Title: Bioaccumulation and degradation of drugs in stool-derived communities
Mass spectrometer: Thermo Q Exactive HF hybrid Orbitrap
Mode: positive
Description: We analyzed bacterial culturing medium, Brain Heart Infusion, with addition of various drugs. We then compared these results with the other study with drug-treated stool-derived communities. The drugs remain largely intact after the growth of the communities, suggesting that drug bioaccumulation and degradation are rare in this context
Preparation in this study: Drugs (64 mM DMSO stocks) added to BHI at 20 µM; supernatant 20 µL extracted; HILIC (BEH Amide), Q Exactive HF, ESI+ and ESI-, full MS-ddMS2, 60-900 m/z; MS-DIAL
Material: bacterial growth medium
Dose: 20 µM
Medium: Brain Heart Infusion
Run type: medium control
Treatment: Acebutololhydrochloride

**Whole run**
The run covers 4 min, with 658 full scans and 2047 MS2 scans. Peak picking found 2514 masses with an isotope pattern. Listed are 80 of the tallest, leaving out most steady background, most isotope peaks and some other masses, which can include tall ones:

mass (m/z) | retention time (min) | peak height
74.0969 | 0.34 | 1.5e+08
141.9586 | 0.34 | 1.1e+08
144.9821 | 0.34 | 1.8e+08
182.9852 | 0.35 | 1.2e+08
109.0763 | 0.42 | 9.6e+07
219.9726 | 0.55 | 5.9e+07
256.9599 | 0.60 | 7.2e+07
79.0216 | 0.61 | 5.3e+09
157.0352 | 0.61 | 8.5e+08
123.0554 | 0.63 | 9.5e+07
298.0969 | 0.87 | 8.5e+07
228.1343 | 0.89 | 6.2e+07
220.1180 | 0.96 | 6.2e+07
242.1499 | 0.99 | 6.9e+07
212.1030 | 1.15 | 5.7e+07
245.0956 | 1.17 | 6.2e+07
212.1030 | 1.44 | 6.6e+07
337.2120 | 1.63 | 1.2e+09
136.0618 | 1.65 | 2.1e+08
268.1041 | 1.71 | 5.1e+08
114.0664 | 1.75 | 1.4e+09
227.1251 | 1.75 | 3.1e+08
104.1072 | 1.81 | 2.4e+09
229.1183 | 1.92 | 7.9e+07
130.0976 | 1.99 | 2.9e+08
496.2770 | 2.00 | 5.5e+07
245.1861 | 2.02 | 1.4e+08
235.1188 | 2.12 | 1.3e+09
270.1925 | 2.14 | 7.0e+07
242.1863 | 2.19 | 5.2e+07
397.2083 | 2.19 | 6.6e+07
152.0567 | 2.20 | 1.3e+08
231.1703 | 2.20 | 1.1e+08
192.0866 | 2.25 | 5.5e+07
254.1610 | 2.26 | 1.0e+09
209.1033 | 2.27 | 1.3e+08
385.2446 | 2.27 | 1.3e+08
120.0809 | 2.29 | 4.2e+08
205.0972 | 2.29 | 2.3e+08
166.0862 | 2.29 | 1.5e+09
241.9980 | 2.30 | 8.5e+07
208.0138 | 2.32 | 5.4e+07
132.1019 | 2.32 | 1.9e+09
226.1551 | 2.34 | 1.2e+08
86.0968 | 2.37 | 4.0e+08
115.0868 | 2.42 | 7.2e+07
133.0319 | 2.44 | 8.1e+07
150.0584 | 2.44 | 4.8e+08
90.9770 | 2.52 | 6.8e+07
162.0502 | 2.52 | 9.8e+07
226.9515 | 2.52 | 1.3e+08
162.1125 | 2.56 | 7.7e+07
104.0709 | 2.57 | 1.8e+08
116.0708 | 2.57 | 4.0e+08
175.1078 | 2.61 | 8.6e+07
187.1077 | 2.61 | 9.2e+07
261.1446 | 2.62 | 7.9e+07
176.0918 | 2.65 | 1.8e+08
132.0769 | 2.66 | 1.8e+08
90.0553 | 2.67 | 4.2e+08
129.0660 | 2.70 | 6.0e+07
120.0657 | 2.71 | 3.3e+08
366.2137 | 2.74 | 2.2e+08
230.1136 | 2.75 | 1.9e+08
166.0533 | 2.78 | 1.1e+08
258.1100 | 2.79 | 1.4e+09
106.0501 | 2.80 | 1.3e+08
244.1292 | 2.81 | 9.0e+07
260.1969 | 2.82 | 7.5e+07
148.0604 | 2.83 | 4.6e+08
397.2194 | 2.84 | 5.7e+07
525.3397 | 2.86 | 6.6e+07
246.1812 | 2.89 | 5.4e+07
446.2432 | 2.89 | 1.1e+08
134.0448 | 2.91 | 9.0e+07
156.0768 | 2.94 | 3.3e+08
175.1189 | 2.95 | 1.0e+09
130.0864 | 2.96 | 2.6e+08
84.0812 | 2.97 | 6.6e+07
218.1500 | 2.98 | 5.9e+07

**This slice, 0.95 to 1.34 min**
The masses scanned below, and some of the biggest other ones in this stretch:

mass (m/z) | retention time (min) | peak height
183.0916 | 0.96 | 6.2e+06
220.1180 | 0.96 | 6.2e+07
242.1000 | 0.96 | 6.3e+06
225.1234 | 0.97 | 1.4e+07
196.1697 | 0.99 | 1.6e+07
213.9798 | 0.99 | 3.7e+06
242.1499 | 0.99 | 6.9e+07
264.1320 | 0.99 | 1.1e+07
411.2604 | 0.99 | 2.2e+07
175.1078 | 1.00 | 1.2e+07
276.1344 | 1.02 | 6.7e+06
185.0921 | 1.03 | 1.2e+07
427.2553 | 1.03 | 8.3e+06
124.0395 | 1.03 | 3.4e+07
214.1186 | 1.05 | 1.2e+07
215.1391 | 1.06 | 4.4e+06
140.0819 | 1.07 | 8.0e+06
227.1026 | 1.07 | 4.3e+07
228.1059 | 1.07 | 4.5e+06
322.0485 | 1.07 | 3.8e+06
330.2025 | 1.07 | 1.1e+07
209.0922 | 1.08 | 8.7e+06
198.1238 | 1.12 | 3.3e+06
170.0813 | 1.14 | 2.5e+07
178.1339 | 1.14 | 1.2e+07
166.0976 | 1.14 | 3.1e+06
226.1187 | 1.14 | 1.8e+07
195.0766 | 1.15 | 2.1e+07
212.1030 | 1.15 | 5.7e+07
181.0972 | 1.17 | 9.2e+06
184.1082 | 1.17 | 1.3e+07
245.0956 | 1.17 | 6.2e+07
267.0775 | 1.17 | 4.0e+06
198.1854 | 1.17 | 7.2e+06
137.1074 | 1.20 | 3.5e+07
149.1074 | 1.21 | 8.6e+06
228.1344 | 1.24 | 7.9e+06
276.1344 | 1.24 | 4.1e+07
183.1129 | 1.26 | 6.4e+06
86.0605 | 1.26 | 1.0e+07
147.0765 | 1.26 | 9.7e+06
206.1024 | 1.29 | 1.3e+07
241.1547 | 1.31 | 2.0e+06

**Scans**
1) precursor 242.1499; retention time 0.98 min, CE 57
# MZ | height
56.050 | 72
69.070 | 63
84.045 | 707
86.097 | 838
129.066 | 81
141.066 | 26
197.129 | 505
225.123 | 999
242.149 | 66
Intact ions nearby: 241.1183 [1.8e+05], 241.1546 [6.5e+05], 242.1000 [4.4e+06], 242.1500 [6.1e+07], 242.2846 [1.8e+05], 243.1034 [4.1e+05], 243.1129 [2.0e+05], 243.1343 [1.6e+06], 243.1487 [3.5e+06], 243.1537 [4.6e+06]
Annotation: Tentatively CC(C)CC1NC(=O)C(CCC(N)=O)NC1=O or a related isomer (C11H19N3O3, [M+H]+). Likely class: Carboxylic acids and derivatives.
Peak formulas, by exact mass:
  56.050: C3H6N+
  69.070: C5H9+
  84.045: C4H6NO+
  86.097: C5H12N+
  129.066: C5H9N2O2+
  197.129: C10H17N2O2+
  225.123: C11H17N2O3+
  242.149: precursor

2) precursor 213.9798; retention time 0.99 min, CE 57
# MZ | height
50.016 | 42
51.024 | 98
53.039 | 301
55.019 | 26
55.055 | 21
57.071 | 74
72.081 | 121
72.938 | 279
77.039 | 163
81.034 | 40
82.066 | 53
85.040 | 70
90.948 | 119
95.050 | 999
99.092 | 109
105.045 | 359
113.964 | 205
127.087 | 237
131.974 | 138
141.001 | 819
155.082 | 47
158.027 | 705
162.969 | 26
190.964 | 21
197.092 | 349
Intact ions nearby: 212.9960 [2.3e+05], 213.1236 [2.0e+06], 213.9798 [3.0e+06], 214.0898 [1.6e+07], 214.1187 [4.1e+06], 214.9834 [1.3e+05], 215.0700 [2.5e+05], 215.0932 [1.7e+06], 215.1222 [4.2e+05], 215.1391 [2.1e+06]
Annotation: No confident formula. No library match. The spectrum may be mixed.

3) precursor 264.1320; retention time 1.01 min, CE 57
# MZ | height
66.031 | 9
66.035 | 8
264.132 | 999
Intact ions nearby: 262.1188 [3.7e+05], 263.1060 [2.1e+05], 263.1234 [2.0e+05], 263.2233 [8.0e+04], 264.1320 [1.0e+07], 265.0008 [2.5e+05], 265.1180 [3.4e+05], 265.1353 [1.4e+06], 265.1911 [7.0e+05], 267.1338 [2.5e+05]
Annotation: Appears at about the same time as scan 1, and the two masses fit one molecule, C11H19N3O3, as [M+H]+ there and [M+Na]+ here. Tentatively CC(C)CC1NC(=O)C(CCC(N)=O)NC1=O or a related isomer (C11H19N3O3, [M+Na]+). Likely class: Carboxylic acids and derivatives. Another ion of the same compound would help confirm this.
Peak formulas, by exact mass:
  66.031: C2H5NNa+
  66.035: C4H4N+
  264.132: precursor

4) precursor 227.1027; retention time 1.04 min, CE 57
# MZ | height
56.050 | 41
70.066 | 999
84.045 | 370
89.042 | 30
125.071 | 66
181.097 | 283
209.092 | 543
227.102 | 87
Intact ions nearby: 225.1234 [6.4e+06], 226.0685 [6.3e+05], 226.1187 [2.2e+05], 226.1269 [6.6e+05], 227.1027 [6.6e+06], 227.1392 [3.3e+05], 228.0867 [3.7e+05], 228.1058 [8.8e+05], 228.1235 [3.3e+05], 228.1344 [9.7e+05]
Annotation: Tentatively Cyclo(Pro-Glu), O=C(O)CCC1NC(=O)C2CCCN2C1=O or a related isomer (C10H14N2O4, [M+H]+). Likely class: Carboxylic acids and derivatives.
Peak formulas, by exact mass:
  56.050: C3H6N+
  70.066: C4H8N+
  84.045: C4H6NO+
  125.071: C6H9N2O+
  181.097: C9H13N2O2+
  209.092: C10H13N2O3+
  227.102: precursor

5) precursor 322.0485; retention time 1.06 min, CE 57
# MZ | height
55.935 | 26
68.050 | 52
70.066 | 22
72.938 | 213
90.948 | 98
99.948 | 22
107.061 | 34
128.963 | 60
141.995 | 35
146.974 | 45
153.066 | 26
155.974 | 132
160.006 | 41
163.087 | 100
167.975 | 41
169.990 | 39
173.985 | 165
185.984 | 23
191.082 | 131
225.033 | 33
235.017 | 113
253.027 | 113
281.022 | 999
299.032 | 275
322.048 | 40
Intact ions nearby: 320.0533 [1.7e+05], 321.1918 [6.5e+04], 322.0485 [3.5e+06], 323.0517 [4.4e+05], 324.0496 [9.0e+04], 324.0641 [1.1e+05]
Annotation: Likely iron adduct ion: FeC12H16N3O4+.

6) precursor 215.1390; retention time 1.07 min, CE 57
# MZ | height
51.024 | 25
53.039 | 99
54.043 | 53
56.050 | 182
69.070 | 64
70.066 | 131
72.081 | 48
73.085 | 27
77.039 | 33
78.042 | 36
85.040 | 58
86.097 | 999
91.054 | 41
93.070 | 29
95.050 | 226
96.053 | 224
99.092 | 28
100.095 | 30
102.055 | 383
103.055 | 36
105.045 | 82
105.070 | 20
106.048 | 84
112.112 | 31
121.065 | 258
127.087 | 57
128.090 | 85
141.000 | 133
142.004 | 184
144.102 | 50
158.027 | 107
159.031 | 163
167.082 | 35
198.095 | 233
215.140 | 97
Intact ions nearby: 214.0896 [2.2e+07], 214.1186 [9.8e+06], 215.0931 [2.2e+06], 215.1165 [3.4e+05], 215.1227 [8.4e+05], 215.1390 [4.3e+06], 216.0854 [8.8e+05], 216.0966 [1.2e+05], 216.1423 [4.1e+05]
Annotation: C10H19N2O3+; most likely C10H18N2O3 as [M+H]+. No structure assigned. A better scan would help confirm this.
Peak formulas, by exact mass:
  53.039: C4H5+
  56.050: C3H6N+
  69.070: C5H9+
  70.066: C4H8N+
  72.081: C4H10N+
  85.040: C3H5N2O+
  86.097: C5H12N+
  91.054: C7H7+
  95.050: C6H7O+
  102.055: C4H8NO2+
  105.045: C6H5N2+
  121.065: C8H9O+
  127.087: C6H11N2O+
  144.102: C7H14NO2+
  215.140: precursor

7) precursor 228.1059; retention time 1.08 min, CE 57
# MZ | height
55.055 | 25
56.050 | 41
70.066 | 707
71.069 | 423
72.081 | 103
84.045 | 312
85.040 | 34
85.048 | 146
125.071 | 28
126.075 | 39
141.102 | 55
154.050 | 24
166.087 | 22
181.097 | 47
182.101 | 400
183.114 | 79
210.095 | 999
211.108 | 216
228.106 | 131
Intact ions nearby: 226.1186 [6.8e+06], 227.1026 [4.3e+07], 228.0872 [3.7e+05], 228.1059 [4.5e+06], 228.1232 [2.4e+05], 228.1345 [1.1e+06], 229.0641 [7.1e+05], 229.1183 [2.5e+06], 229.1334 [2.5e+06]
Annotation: Composition C10H15N2O4+; not identified further. What was isolated is the M+1 isotope of that ion.

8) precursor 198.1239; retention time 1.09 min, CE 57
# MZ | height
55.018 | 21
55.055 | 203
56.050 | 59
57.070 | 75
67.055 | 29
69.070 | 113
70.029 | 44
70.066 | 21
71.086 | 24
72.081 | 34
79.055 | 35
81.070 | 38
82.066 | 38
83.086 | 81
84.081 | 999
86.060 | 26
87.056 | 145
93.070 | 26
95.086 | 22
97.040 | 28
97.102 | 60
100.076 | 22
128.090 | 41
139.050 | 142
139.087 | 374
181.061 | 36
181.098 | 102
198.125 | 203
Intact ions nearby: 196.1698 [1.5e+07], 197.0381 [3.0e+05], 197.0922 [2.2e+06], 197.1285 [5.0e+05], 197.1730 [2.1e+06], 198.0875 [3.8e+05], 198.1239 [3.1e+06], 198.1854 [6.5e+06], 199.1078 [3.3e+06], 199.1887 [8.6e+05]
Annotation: Best ion formula, uncertain: C9H16N3O2+. The spectrum may be mixed.
Peak formulas, by exact mass:
  55.055: C4H7+
  56.050: C3H6N+
  57.070: C4H9+
  69.070: C5H9+
  70.029: C3H4NO+
  83.086: C6H11+
  84.081: C5H10N+
  87.056: C3H7N2O+
  97.102: C7H13+
  139.050: C6H7N2O2+
  139.087: C7H11N2O+
  181.098: C9H13N2O2+
  198.125: precursor

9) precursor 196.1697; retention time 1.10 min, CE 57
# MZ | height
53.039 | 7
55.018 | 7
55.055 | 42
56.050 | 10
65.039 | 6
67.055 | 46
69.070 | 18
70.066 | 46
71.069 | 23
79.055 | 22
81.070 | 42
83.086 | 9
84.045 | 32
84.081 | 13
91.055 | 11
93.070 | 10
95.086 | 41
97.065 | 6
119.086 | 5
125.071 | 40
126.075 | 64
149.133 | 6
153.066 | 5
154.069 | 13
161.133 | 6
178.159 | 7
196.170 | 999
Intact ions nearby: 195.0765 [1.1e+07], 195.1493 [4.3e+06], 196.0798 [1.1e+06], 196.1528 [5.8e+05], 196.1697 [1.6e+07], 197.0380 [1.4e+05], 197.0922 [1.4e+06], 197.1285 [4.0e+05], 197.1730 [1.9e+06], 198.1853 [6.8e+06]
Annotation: Composition C12H22NO+; not identified further.
Peak formulas, by exact mass:
  53.039: C4H5+
  55.018: C3H3O+
  55.055: C4H7+
  56.050: C3H6N+
  65.039: C5H5+
  67.055: C5H7+
  69.070: C5H9+
  70.066: C4H8N+
  79.055: C6H7+
  81.070: C6H9+
  83.086: C6H11+
  84.045: C4H6NO+
  84.081: C5H10N+
  91.055: C7H7+
  93.070: C7H9+
  95.086: C7H11+
  97.065: C6H9O+
  119.086: C9H11+
  149.133: C11H17+
  161.133: C12H17+
  178.159: C12H20N+
  196.170: precursor

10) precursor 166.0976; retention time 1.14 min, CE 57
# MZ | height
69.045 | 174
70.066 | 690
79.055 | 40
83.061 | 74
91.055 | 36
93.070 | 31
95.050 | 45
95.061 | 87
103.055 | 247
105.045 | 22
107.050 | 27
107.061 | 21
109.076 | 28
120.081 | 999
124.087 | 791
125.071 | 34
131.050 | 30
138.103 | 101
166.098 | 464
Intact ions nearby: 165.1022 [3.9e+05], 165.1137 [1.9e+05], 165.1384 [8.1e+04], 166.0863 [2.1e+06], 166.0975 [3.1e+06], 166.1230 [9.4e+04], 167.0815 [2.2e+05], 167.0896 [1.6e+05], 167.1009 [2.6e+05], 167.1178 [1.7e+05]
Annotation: Composition C8H12N3O+; not identified further.
Peak formulas, by exact mass:
  69.045: C3H5N2+
  70.066: C4H8N+
  83.061: C4H7N2+
  95.050: C6H7O+
  95.061: C5H7N2+
  124.087: C6H10N3+
  138.103: C7H12N3+
  166.098: precursor

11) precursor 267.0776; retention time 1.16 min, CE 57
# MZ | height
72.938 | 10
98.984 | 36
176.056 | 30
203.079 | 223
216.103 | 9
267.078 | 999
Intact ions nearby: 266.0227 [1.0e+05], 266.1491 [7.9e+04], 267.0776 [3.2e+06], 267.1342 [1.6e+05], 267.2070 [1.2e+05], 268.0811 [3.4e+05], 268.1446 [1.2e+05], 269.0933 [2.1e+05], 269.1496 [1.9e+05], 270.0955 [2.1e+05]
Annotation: Best ion formula, uncertain: C10H16N2NaO3S+.
Peak formulas, by exact mass:
  176.056: C7H9N2NaO2+•
  203.079: C9H12N2NaO2+
  267.078: precursor
Ranked candidates for C10H16N2O3S [M+Na]+:
  Cyclo(L-Pro-OMet), C[S+]([O-])CCC1NC(=O)C2CCCN2C1=O, p=37%
  something else, p=63%

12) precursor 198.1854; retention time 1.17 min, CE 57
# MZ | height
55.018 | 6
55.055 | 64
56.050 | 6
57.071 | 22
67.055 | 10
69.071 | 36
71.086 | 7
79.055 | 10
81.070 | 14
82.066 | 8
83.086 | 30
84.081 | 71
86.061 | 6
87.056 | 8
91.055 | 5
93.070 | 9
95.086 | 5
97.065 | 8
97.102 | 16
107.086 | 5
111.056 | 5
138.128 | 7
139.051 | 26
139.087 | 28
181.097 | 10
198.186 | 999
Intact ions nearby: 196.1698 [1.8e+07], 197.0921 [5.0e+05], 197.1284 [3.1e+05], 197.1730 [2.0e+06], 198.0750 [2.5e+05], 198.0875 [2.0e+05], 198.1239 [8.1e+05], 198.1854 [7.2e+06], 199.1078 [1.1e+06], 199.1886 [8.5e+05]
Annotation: [M+H]+ of C12H23NO; best candidate, uncertain: Azacyclotridecan-2-one, O=C1CCCCCCCCCCCN1.
Peak formulas, by exact mass:
  55.018: C3H3O+
  55.055: C4H7+
  56.050: C3H6N+
  57.071: C4H9+
  67.055: C5H7+
  69.071: C5H9+
  71.086: C5H11+
  79.055: C6H7+
  81.070: C6H9+
  82.066: C5H8N+
  83.086: C6H11+
  84.081: C5H10N+
  86.061: C4H8NO+
  91.055: C7H7+
  93.070: C7H9+
  95.086: C7H11+
  97.065: C6H9O+
  97.102: C7H13+
  107.086: C8H11+
  138.128: C9H16N+
  198.186: precursor
Ranked candidates:
  Azacyclotridecan-2-one, O=C1CCCCCCCCCCCN1 as [M+H]+, p=63%
  5-aminododecanoic acid, CCCCCCCC(N)CCCC(=O)O as [M+H-H2O]+, p=3%
  something else, p=34%

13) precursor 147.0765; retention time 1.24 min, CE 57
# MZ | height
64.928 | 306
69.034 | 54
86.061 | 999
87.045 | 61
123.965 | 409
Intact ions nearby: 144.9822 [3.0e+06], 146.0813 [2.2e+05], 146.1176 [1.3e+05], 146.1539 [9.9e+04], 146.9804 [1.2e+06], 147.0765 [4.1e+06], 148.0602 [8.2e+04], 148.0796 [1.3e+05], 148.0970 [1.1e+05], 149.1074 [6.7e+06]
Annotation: [M+H]+ of C5H10N2O3; best candidate, uncertain: 4-Ureido-butyric acid, NC(=O)NCCCC(=O)O.
Peak formulas, by exact mass:
  69.034: C4H5O+
  86.061: C4H8NO+
  87.045: C4H7O2+
Ranked candidates for C5H10N2O3 [M+H]+:
  4-Ureido-butyric acid, NC(=O)NCCCC(=O)O, p=50%
  something else, p=50%

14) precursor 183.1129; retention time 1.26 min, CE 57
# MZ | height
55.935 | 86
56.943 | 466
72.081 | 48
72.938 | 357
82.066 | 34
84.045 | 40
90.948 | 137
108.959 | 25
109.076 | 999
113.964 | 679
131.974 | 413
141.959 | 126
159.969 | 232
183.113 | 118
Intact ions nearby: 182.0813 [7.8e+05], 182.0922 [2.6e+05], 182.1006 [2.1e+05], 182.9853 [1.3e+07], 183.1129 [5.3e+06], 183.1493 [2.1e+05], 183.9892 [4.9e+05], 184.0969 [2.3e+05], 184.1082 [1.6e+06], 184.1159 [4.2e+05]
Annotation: Composition C9H15N2O2+; not identified further. Possibly formed in the source. Some main peaks are unassigned, so the spectrum may be mixed. The spectrum may be mixed.

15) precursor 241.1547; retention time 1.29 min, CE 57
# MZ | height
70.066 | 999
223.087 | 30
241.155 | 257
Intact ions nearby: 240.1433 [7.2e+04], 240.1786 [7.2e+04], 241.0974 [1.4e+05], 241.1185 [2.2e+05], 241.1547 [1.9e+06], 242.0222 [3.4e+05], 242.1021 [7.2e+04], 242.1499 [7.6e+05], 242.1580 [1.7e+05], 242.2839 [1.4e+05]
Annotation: Best ion formula, uncertain: C12H21N2O3+. Likely class: Carboxylic acids and derivatives.
Peak formulas, by exact mass:
  70.066: C4H8N+
  241.155: precursor

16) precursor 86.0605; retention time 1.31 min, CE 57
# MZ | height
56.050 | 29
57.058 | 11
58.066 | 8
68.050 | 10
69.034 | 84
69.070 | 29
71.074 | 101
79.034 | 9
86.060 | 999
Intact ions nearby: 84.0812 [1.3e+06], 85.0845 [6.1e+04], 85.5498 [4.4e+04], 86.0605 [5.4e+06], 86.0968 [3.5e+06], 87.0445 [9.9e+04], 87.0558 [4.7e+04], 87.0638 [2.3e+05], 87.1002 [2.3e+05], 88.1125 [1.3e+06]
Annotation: Appears at about the same time as scan 13, whose fragments include this mass, so it may be a piece formed before the scan. From this scan alone: Best ion formula, uncertain: C4H8NO+.

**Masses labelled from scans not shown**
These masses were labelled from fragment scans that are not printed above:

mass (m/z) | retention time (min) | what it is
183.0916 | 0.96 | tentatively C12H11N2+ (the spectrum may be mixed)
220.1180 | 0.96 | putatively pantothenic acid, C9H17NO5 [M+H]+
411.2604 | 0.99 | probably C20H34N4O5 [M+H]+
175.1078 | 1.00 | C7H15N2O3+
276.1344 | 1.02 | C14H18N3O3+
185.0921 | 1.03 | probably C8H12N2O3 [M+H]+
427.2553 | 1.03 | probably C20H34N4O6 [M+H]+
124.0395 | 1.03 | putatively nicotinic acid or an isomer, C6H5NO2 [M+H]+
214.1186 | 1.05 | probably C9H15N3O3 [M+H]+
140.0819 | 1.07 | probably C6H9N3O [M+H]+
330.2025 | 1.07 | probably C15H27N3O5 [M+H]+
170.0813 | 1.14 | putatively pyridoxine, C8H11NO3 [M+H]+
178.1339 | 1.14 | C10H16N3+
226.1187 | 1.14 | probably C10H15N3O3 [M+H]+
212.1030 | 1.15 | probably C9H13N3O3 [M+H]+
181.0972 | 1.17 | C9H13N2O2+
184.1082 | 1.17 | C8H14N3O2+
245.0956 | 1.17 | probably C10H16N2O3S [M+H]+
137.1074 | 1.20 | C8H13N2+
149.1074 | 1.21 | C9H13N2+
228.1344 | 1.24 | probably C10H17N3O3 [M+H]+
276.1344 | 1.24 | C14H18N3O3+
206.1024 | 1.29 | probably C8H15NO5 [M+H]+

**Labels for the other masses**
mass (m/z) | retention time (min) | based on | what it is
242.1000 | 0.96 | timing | probably [M+Na]+ of the molecule that gives 220.1180 (putatively pantothenic acid)
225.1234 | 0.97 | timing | probably [M+H-NH3]+ of the molecule that gives 242.1499 (tentatively CC(C)CC1NC(=O)C(CCC(N)=O)NC1=O or an isomer)
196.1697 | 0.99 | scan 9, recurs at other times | C12H22NO+ (perhaps background, or a peak's tail)
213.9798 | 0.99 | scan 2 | unknown
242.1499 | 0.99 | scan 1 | tentatively CC(C)CC1NC(=O)C(CCC(N)=O)NC1=O or an isomer, C11H19N3O3 [M+H]+
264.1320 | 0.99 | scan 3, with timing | probably [M+Na]+ of the molecule that gives 242.1499 (tentatively CC(C)CC1NC(=O)C(CCC(N)=O)NC1=O or an isomer)
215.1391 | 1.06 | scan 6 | probably C10H18N2O3 [M+H]+
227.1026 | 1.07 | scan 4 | tentatively Cyclo(Pro-Glu) or an isomer, C10H14N2O4 [M+H]+
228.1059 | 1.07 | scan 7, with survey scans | probably an isotope peak of 227.1026
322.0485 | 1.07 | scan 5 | probably an iron adduct ion
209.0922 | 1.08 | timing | probably [M+H-H2O]+ of the molecule that gives 227.1026 (tentatively Cyclo(Pro-Glu) or an isomer)
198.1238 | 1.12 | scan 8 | tentatively C9H16N3O2+ (the spectrum may be mixed)
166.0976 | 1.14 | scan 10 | C8H12N3O+
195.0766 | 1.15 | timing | probably [M+H-NH3]+ of the molecule that gives 212.1030 (C9H13N3O3)
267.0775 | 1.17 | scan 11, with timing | probably [M+Na]+ of the molecule that gives 245.0956 (C10H16N2O3S)
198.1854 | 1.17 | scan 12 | tentatively Azacyclotridecan-2-one, C12H23NO [M+H]+, usually a lab contaminant
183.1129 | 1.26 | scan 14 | probably C9H15N2O2+ (the spectrum may be mixed)
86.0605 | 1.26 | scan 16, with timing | C4H8NO+, probably an in-source fragment of the molecule that gives 147.0765 (tentatively 4-Ureido-butyric acid)
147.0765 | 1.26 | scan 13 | tentatively 4-Ureido-butyric acid, C5H10N2O3 [M+H]+
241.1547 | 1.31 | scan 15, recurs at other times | tentatively C12H21N2O3+ (perhaps background, or a peak's tail)

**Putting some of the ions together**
- At 0.96 min, 2 masses probably come from one molecule, putatively pantothenic acid (C9H17NO5): 220.1180 [M+H]+ and 242.1000 [M+Na]+.
- At 0.99 min, 3 masses probably come from one molecule, tentatively CC(C)CC1NC(=O)C(CCC(N)=O)NC1=O or an isomer (C11H19N3O3): 242.1499 [M+H]+, 264.1320 [M+Na]+ and 225.1234 [M+H-NH3]+.
- At 1.07 min, 2 masses probably come from one molecule, tentatively Cyclo(Pro-Glu) or an isomer (C10H14N2O4): 227.1026 [M+H]+ and 209.0922 [M+H-H2O]+.
- At 1.15 min, 2 masses probably come from one molecule, C9H13N3O3: 212.1030 [M+H]+ and 195.0766 [M+H-NH3]+.
- At 1.17 min, 2 masses probably come from one molecule, C10H16N2O3S: 245.0956 [M+H]+ and 267.0775 [M+Na]+.
- At 1.26 min, 2 masses probably come from one molecule, tentatively 4-Ureido-butyric acid (C5H10N2O3): 147.0765 [M+H]+ and 86.0605 fragment.